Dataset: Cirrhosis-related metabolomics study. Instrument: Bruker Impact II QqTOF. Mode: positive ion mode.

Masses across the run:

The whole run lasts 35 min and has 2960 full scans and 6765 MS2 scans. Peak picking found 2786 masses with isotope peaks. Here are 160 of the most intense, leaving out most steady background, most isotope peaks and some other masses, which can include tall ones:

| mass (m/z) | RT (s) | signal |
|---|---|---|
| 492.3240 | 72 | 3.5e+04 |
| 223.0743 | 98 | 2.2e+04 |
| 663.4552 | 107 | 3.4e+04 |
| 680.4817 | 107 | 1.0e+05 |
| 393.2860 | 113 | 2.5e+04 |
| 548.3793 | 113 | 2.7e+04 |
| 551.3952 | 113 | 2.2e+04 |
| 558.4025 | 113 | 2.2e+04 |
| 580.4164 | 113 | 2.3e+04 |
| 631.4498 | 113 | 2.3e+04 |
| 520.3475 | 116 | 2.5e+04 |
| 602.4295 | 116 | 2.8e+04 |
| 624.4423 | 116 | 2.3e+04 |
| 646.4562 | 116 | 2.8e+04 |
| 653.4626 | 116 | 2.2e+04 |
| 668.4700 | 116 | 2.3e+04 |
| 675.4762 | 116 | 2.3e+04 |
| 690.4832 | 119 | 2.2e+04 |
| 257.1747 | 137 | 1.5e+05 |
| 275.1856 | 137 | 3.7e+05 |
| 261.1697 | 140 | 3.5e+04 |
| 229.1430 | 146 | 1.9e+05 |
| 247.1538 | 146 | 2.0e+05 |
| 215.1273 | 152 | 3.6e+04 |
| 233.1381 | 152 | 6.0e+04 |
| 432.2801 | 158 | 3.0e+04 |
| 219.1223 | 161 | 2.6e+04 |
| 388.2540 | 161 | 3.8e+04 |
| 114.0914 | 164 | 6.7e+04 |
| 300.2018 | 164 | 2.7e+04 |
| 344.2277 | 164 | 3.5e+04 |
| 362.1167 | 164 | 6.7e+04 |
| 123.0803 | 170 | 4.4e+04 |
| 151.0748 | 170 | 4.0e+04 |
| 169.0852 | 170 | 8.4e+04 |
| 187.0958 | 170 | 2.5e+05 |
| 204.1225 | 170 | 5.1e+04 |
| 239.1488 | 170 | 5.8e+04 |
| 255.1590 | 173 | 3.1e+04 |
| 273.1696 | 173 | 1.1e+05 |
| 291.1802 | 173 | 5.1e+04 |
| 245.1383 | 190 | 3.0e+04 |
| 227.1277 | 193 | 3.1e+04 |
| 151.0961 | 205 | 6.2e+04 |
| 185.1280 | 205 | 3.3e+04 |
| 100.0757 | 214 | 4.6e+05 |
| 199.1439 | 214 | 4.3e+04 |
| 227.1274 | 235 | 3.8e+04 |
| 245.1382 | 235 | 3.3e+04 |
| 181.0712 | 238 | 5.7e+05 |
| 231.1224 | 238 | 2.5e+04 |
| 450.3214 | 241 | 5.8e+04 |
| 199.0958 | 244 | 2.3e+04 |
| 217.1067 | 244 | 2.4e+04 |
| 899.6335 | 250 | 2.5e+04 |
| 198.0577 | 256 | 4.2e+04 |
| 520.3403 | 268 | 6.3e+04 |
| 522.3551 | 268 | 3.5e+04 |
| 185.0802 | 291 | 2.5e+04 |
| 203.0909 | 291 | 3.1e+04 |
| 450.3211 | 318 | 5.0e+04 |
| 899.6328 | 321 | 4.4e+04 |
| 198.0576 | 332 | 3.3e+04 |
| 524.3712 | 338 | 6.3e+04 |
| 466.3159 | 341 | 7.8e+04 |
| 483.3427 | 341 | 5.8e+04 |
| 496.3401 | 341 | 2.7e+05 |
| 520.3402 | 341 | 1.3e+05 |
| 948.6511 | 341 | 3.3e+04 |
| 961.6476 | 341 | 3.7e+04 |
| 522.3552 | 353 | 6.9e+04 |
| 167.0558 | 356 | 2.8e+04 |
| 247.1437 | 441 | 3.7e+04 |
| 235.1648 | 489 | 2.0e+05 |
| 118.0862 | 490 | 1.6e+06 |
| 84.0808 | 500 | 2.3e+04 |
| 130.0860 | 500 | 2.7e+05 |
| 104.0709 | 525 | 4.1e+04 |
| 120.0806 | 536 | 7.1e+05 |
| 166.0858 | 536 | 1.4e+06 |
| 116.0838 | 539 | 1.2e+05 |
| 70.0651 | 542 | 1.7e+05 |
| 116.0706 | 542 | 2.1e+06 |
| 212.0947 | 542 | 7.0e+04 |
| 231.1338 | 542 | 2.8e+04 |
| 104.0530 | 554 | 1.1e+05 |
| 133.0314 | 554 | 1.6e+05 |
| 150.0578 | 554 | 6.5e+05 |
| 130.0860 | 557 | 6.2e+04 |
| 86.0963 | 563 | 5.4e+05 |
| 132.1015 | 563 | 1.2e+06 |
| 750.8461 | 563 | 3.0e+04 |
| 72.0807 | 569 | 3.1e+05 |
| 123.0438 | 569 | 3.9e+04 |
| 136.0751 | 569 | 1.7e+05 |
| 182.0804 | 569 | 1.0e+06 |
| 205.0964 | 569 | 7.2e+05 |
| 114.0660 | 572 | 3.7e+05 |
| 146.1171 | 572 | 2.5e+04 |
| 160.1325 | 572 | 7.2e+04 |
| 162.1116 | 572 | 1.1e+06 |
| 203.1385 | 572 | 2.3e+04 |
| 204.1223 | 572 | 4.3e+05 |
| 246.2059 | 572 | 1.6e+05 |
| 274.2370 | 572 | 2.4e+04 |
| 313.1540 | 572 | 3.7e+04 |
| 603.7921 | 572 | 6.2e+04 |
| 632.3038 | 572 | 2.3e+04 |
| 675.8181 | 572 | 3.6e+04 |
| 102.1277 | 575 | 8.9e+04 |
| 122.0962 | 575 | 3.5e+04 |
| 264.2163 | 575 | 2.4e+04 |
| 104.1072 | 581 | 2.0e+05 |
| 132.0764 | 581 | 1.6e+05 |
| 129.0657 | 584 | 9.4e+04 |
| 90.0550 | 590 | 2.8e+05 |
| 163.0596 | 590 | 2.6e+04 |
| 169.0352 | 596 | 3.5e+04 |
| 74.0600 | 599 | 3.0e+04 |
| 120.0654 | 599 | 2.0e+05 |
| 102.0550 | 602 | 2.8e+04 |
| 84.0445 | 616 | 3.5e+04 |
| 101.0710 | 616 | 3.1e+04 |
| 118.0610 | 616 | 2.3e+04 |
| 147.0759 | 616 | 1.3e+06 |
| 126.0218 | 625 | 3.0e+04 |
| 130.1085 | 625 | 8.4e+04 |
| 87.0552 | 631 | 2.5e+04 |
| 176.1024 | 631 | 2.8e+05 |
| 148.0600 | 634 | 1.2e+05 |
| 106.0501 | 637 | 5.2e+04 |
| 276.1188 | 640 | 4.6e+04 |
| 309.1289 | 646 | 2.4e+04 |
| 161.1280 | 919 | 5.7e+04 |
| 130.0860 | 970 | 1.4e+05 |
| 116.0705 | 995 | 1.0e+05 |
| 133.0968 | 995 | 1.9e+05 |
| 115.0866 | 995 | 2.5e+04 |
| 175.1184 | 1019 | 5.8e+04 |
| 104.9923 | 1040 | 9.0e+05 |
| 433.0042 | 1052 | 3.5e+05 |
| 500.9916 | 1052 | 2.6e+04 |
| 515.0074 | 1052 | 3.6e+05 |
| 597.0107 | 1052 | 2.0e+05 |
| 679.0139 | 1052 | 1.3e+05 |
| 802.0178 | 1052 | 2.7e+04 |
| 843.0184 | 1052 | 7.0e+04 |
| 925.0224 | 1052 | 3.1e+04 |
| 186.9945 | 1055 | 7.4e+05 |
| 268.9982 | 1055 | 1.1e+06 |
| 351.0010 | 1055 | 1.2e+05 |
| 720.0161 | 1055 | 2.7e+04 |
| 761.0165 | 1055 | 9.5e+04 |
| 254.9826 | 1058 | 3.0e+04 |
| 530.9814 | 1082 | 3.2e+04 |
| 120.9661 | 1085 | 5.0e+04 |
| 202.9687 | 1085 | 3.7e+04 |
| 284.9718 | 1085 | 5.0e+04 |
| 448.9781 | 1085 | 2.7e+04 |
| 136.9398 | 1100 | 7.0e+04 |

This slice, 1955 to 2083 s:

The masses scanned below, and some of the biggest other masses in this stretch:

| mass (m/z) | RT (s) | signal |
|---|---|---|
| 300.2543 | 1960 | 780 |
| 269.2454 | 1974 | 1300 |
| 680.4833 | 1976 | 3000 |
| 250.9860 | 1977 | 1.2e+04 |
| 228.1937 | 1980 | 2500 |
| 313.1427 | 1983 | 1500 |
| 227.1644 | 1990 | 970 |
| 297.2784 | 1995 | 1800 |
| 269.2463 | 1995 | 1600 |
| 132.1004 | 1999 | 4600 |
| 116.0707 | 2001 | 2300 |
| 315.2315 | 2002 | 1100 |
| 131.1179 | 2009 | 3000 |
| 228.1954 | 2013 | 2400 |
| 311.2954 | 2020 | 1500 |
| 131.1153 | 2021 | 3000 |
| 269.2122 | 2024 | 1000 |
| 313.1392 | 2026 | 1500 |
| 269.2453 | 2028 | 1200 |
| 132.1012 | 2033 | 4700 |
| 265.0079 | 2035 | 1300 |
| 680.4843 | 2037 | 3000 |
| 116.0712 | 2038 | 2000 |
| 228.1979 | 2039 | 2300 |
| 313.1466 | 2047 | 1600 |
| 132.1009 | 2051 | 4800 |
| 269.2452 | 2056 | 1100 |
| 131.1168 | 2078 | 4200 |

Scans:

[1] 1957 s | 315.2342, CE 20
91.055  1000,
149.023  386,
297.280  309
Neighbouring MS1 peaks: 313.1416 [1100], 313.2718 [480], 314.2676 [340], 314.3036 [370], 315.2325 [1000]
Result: Best ion formula, uncertain: C21H31O2+.
Annotated peaks:
91.055 C7H7+

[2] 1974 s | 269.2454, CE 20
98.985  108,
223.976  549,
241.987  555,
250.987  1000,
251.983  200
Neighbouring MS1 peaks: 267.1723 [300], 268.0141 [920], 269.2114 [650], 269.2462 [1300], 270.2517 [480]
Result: Reads as inorganic or metal-containing ion.

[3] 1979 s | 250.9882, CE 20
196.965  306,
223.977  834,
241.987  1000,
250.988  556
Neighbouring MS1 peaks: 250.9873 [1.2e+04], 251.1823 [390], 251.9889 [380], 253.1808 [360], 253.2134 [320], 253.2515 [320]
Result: Reads as inorganic or metal-containing ion.

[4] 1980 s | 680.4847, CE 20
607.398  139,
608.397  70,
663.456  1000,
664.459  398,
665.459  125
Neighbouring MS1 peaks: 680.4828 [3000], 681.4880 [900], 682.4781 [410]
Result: [M+NH4]+ of C42H63O4P; best candidate, uncertain: Tris(2,4-di-tert-butylphenyl)phosphate, CC(C)(C)c1ccc(OP(=O)(Oc2ccc(C(C)(C)C)cc2C(C)(C)C)Oc2ccc(C(C)(C)C)cc2C(C)(C)C)c(C(C)(C)C)c1.
Possible structures for C42H63O4P [M+NH4]+ (probability):
Tris(2,4-di-tert-butylphenyl)phosphate, CC(C)(C)c1ccc(OP(=O)(Oc2ccc(C(C)(C)C)cc2C(C)(C)C)Oc2ccc(C(C)(C)C)cc2C(C)(C)C)c(C(C)(C)C)c1, p=0.51
not listed, p=0.49
Annotated peaks:
607.398 C38H56O4P+ (loss of C4H11N)
663.456 C42H64O4P+ (loss of NH3)

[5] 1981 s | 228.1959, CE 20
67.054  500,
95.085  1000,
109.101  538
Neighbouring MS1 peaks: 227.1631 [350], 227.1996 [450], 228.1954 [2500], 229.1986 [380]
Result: The ion is C13H26NO2+.
Annotated peaks:
67.054 C5H7+
95.085 C7H11+
109.101 C8H13+

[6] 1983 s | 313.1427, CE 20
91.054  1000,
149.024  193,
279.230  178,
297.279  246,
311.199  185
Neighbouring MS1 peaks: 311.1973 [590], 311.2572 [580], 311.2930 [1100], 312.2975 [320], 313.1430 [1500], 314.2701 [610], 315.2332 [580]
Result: Tentatively Benzyl butyl phthalate, CCCCOC(=O)c1ccccc1C(=O)OCc1ccccc1 or a related isomer (C19H20O4, [M+H]+). Class: Benzene and substituted derivatives.
Annotated peaks:
91.054 C7H7+
149.024 C8H5O3+

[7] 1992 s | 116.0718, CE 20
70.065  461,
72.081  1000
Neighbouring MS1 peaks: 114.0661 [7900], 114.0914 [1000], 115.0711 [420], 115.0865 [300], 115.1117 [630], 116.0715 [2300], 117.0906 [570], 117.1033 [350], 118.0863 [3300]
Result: Ion C5H10NO2+, likely [M+H]+ of C5H9NO2; structure open. This scan alone may not settle the call.
Possible structures for C5H9NO2 [M+H]+ (probability):
Proline, O=C(O)C1CCCN1, p=0.26
3,5-dimethyl-1,3-oxazolidin-2-one, CC1CN(C)C(=O)O1, p=0.05
not listed, p=0.69
Annotated peaks:
70.065 C4H8N+ (loss of CH2O2)
72.081 C4H10N+ (loss of CO2)

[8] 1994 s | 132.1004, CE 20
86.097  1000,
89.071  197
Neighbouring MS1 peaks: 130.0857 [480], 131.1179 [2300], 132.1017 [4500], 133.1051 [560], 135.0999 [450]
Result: Ion C6H14NO2+, likely [M+H]+ of C6H13NO2; structure open. Class: Carboxylic acids and derivatives.
Possible structures for C6H13NO2 [M+H]+ (probability):
Leucine, CC(C)CC(N)C(=O)O, p=0.13
Isoleucine, CCC(C)C(N)C(=O)O, p=0.07
not listed, p=0.80
Annotated peaks:
86.097 C5H12N+ (loss of CH2O2)

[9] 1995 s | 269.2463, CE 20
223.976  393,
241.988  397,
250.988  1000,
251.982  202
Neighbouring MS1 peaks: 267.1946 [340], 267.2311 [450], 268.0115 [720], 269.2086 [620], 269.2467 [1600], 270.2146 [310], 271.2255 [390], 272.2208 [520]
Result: Reads as inorganic or metal-containing ion.

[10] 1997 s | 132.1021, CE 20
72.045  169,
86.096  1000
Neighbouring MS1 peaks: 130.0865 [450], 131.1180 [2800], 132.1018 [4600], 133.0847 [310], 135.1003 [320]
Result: Ion C6H14NO2+, likely [M+H]+ of C6H13NO2; structure open. Class: Carboxylic acids and derivatives. This scan alone may not settle the call.
Possible structures for C6H13NO2 [M+H]+ (probability):
Leucine, CC(C)CC(N)C(=O)O, p=0.12
Isoleucine, CCC(C)C(N)C(=O)O, p=0.06
not listed, p=0.82
Annotated peaks:
72.045 C3H6NO+ (loss of C3H8O)
86.096 C5H12N+ (loss of CH2O2)

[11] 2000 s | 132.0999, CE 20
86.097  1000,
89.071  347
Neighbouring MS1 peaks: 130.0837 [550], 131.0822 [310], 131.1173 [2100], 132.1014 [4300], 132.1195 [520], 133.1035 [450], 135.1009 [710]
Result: Ion C6H14NO2+, likely [M+H]+ of C6H13NO2; structure open. Class: Carboxylic acids and derivatives.
Possible structures for C6H13NO2 [M+H]+ (probability):
Leucine, CC(C)CC(N)C(=O)O, p=0.13
Isoleucine, CCC(C)C(N)C(=O)O, p=0.07
not listed, p=0.80
Annotated peaks:
86.097 C5H12N+ (loss of CH2O2)

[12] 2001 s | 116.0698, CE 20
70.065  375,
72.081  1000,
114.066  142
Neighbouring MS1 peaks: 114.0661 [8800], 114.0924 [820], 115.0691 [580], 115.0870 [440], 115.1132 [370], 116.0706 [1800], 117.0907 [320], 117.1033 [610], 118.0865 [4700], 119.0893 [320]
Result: Ion C5H10NO2+, likely [M+H]+ of C5H9NO2; structure open.
Possible structures for C5H9NO2 [M+H]+ (probability):
Proline, O=C(O)C1CCCN1, p=0.33
Allylglycine, C=CCC(N)C(=O)O, p=0.04
not listed, p=0.63
Annotated peaks:
70.065 C4H8N+ (loss of CH2O2)
72.081 C4H10N+ (loss of CO2)

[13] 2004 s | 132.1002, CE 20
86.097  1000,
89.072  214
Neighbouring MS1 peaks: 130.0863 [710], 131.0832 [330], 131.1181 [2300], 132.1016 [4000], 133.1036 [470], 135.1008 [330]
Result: Ion C6H14NO2+, likely [M+H]+ of C6H13NO2; structure open. Class: Carboxylic acids and derivatives.
Possible structures for C6H13NO2 [M+H]+ (probability):
Leucine, CC(C)CC(N)C(=O)O, p=0.13
Isoleucine, CCC(C)C(N)C(=O)O, p=0.07
not listed, p=0.80
Annotated peaks:
86.097 C5H12N+ (loss of CH2O2)

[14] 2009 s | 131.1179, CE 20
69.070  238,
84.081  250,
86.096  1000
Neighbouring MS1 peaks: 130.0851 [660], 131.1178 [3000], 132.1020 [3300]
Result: Best ion formula, uncertain: C6H15N2O+.
Possible structures for C6H14N2O [M+H]+ (probability):
isoleucinamide, CCC(C)C(N)C(N)=O, p=0.07
CC(C)CC(N)C(N)=O, p=0.05
not listed, p=0.88
Annotated peaks:
69.070 C5H9+ (loss of CH6N2O)
84.081 C5H10N+ (loss of CH5NO)
86.096 C5H12N+ (loss of CH3NO)

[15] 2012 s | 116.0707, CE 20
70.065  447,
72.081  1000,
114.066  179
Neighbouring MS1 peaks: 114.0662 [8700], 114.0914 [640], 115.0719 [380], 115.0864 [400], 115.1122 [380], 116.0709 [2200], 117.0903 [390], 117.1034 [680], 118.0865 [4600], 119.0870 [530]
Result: Ion C5H10NO2+, likely [M+H]+ of C5H9NO2; structure open.
Possible structures for C5H9NO2 [M+H]+ (probability):
Proline, O=C(O)C1CCCN1, p=0.33
Allylglycine, C=CCC(N)C(=O)O, p=0.04
not listed, p=0.63
Annotated peaks:
70.065 C4H8N+ (loss of CH2O2)
72.081 C4H10N+ (loss of CO2)

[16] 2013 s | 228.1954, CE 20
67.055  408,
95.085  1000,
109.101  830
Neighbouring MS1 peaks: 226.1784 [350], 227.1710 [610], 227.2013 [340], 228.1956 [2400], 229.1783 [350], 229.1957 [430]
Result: The ion is C13H26NO2+.
Possible structures for C13H22O2 [M+NH4]+ (probability):
Hydroxymethylpentylcyclohexenecarboxaldehyde, CC(C)(O)CCCC1=CCC(C=O)CC1, p=0.06
2-(6,6-dimethyl-2-bicyclo[3.1.1]heptanyl)ethyl acetate, CC(=O)OCCC1CCC2CC1C2(C)C, p=0.04
not listed, p=0.90
Annotated peaks:
67.055 C5H7+
95.085 C7H11+
109.101 C8H13+

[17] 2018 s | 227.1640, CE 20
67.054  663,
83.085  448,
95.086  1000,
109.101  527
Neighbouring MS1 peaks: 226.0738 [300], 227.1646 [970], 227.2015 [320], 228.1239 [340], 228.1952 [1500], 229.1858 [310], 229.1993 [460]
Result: Ion C13H23O3+, likely [M+H]+ of C13H22O3; structure open.
Possible structures for C13H22O3 [M+H]+ (probability):
Fresh decan-2-one, CC1CCC(C(C)C)C2(C1)OC(=O)C(C)O2, p=0.23
CC12CCC(O)C(C)(C)C13CCC(C2)OO3, p=0.05
not listed, p=0.72
Annotated peaks:
67.054 C5H7+
83.085 C6H11+
95.086 C7H11+
109.101 C8H13+

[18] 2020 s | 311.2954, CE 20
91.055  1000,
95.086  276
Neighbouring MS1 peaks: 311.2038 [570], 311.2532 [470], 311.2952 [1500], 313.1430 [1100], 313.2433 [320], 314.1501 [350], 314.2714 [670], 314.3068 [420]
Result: Best ion formula, uncertain: C20H39O2+.
Possible structures for C20H38O2 [M+H]+ (probability):
oleyl acetate, CCCCCCCCC=CCCCCCCCCOC(C)=O, p=0.07
2-[(9Z,12Z)-octadeca-9,12-dienoxy]ethanol, CCCCCC=CCC=CCCCCCCCCOCCO, p=0.04
16,16-diethoxyhexadec-7-yne, CCCCCCC#CCCCCCCCC(OCC)OCC, p=0.04
not listed, p=0.85
Annotated peaks:
91.055 C7H7+
95.086 C7H11+

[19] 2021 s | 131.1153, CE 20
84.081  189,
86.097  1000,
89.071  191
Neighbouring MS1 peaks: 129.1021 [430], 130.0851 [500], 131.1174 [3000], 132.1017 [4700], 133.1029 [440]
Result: Ion C6H15N2O+, likely [M+H]+ of C6H14N2O; structure open. Class: Carboxylic acids and derivatives.
Possible structures for C6H14N2O [M+H]+ (probability):
2-(ethylamino)butanamide, CCNC(CC)C(N)=O, p=0.05
2-[ethyl(methyl)amino]propanamide, CCN(C)C(C)C(N)=O, p=0.05
isoleucinamide, CCC(C)C(N)C(N)=O, p=0.05
CC(C)CC(N)C(N)=O, p=0.05
not listed, p=0.80
Annotated peaks:
84.081 C5H10N+ (loss of CH5NO)
86.097 C5H12N+ (loss of CH3NO)
89.071 C3H9N2O+ (loss of C3H6)

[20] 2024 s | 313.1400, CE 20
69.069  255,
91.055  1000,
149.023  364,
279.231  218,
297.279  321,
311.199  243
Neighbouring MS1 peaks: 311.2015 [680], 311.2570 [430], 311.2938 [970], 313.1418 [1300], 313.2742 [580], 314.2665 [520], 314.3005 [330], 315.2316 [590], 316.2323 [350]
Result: Tentatively Benzyl butyl phthalate, CCCCOC(=O)c1ccccc1C(=O)OCc1ccccc1 or a related isomer (C19H20O4, [M+H]+). This scan alone may not settle the call.
Annotated peaks:
69.069 C5H9+
91.055 C7H7+
149.023 C8H5O3+

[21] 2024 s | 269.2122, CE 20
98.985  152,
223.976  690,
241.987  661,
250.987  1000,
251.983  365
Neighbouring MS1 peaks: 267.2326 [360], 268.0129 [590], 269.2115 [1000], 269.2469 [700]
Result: Reads as inorganic or metal-containing ion.

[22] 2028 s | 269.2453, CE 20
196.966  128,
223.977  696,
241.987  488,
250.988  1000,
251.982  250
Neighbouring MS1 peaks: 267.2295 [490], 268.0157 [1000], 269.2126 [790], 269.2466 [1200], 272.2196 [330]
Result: Reads as inorganic or metal-containing ion.

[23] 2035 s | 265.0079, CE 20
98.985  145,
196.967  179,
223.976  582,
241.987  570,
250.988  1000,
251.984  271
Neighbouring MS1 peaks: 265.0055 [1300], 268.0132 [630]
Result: Reads as inorganic or metal-containing ion.

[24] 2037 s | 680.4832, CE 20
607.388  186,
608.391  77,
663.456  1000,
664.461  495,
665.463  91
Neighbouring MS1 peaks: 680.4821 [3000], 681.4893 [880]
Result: [M+NH4]+ of C42H63O4P; best candidate, uncertain: Tris(2,4-di-tert-butylphenyl)phosphate, CC(C)(C)c1ccc(OP(=O)(Oc2ccc(C(C)(C)C)cc2C(C)(C)C)Oc2ccc(C(C)(C)C)cc2C(C)(C)C)c(C(C)(C)C)c1.
Possible structures for C42H63O4P [M+NH4]+ (probability):
Tris(2,4-di-tert-butylphenyl)phosphate, CC(C)(C)c1ccc(OP(=O)(Oc2ccc(C(C)(C)C)cc2C(C)(C)C)Oc2ccc(C(C)(C)C)cc2C(C)(C)C)c(C(C)(C)C)c1, p=0.51
not listed, p=0.49
Annotated peaks:
607.388 C38H56O4P+ (loss of C4H11N)
663.456 C42H64O4P+ (loss of NH3)

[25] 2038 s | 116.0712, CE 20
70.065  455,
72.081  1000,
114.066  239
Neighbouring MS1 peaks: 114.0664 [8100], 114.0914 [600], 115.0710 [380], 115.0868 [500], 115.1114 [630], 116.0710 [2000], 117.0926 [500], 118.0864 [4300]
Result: Ion C5H10NO2+, likely [M+H]+ of C5H9NO2; structure open.
Possible structures for C5H9NO2 [M+H]+ (probability):
cyclopropyl(methyl)carbamic acid, CN(C(=O)O)C1CC1, p=0.05
4,4-dimethyl-1,3-oxazolidin-2-one, CC1(C)COC(=O)N1, p=0.05
butylidenecarbamic acid, CCCC=NC(=O)O, p=0.03
not listed, p=0.87
Annotated peaks:
70.065 C4H8N+ (loss of CH2O2)
72.081 C4H10N+ (loss of CO2)

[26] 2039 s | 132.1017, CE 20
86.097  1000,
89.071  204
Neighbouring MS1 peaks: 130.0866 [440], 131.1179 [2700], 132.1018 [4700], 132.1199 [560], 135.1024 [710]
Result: Ion C6H14NO2+, likely [M+H]+ of C6H13NO2; structure open. Class: Carboxylic acids and derivatives.
Possible structures for C6H13NO2 [M+H]+ (probability):
Leucine, CC(C)CC(N)C(=O)O, p=0.13
Isoleucine, CCC(C)C(N)C(=O)O, p=0.07
not listed, p=0.80
Annotated peaks:
86.097 C5H12N+ (loss of CH2O2)

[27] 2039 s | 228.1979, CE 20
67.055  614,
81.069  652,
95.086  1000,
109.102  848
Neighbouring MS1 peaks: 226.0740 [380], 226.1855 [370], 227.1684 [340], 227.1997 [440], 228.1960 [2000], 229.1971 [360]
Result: The ion is C13H26NO2+. This scan alone may not settle the call.
Annotated peaks:
67.055 C5H7+
81.069 C6H9+
95.086 C7H11+
109.102 C8H13+

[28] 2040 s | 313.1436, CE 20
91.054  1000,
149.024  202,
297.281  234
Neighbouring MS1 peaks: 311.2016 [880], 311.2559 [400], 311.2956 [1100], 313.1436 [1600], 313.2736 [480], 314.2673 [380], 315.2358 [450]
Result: Likely Benzyl butyl phthalate, CCCCOC(=O)c1ccccc1C(=O)OCc1ccccc1 or a close isomer (C19H20O4, [M+H]+). Class: Benzene and substituted derivatives. This scan alone may not settle the call.
Annotated peaks:
91.054 C7H7+
149.024 C8H5O3+

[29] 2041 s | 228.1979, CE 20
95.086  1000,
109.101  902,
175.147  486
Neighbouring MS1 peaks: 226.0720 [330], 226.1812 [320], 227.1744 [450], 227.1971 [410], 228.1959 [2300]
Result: The ion is C13H26NO2+.
Annotated peaks:
95.086 C7H11+
109.101 C8H13+
175.147 C13H19+ (loss of 2 H2O + NH3)

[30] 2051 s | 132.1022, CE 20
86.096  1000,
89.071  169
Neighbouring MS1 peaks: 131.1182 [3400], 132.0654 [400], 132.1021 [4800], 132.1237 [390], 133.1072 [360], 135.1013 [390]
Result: Ion C6H14NO2+, likely [M+H]+ of C6H13NO2; structure open. Class: Carboxylic acids and derivatives.
Possible structures for C6H13NO2 [M+H]+ (probability):
Leucine, CC(C)CC(N)C(=O)O, p=0.14
Isoleucine, CCC(C)C(N)C(=O)O, p=0.08
not listed, p=0.78
Annotated peaks:
86.096 C5H12N+ (loss of CH2O2)

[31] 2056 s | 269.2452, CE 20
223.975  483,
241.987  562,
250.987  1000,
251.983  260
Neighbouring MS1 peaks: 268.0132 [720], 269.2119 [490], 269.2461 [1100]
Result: Reads as inorganic or metal-containing ion.

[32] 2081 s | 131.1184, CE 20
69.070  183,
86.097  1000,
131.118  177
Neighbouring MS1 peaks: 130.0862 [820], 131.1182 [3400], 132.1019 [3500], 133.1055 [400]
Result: Ion C6H15N2O+, likely [M+H]+ of C6H14N2O; structure open. Class: Carboxylic acids and derivatives.
Possible structures for C6H14N2O [M+H]+ (probability):
isoleucinamide, CCC(C)C(N)C(N)=O, p=0.25
CC(C)CC(N)C(N)=O, p=0.11
not listed, p=0.64
Annotated peaks:
69.070 C5H9+ (loss of CH6N2O)
86.097 C5H12N+ (loss of CH3NO)
131.118 C6H15N2O+ precursor

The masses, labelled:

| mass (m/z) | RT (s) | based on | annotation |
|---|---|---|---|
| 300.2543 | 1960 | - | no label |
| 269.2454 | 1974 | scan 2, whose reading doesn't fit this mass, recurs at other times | no label (perhaps background, or a peak's tail) |
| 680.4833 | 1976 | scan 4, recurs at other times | tentatively Tris(2,4-di-tert-butylphenyl)phosphate, C42H63O4P [M+NH4]+, usually a lab contaminant (perhaps background, or a peak's tail) |
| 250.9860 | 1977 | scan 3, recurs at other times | probably an inorganic or metal-containing ion (perhaps background, or a peak's tail) |
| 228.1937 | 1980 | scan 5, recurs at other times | C13H26NO2+ (perhaps background, or a peak's tail) |
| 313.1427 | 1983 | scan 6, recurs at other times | tentatively Benzyl butyl phthalate or an isomer, C19H20O4 [M+H]+, usually a lab contaminant (perhaps background, or a peak's tail) |
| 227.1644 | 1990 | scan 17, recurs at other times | probably C13H22O3 [M+H]+ (perhaps background, or a peak's tail) |
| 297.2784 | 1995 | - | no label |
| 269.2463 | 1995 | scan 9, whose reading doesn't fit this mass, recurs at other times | no label (perhaps background, or a peak's tail) |
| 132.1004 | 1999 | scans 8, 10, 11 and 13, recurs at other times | probably C6H13NO2 [M+H]+ (perhaps background, or a peak's tail) |
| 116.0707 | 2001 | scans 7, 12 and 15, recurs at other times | probably C5H9NO2 [M+H]+ (perhaps background, or a peak's tail) |
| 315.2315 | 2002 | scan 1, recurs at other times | tentatively C21H31O2+ (perhaps background, or a peak's tail) |
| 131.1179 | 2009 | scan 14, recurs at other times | tentatively C6H15N2O+ (perhaps background, or a peak's tail) |
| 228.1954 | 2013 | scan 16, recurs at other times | C13H26NO2+ (perhaps background, or a peak's tail) |
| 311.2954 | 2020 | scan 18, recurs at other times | tentatively C20H39O2+ (perhaps background, or a peak's tail) |
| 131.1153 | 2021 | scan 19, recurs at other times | probably C6H14N2O [M+H]+ (perhaps background, or a peak's tail) |
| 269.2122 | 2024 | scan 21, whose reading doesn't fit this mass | no label |
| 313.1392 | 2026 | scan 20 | tentatively Benzyl butyl phthalate or an isomer, C19H20O4 [M+H]+, usually a lab contaminant |
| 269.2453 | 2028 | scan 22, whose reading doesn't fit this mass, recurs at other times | no label (perhaps background, or a peak's tail) |
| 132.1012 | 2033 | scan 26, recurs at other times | probably C6H13NO2 [M+H]+ (perhaps background, or a peak's tail) |
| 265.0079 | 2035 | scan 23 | probably an inorganic or metal-containing ion |
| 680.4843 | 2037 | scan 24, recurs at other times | tentatively Tris(2,4-di-tert-butylphenyl)phosphate, C42H63O4P [M+NH4]+, usually a lab contaminant (perhaps background, or a peak's tail) |
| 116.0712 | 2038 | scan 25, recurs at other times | probably C5H9NO2 [M+H]+ (perhaps background, or a peak's tail) |
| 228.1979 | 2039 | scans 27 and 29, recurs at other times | probably C13H26NO2+ (perhaps background, or a peak's tail) |
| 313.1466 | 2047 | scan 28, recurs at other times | likely Benzyl butyl phthalate or an isomer, C19H20O4 [M+H]+, usually a lab contaminant (perhaps background, or a peak's tail) |
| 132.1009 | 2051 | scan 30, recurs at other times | probably C6H13NO2 [M+H]+ (perhaps background, or a peak's tail) |
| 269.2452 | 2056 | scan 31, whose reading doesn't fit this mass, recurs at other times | no label (perhaps background, or a peak's tail) |
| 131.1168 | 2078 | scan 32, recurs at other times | probably C6H14N2O [M+H]+ (perhaps background, or a peak's tail) |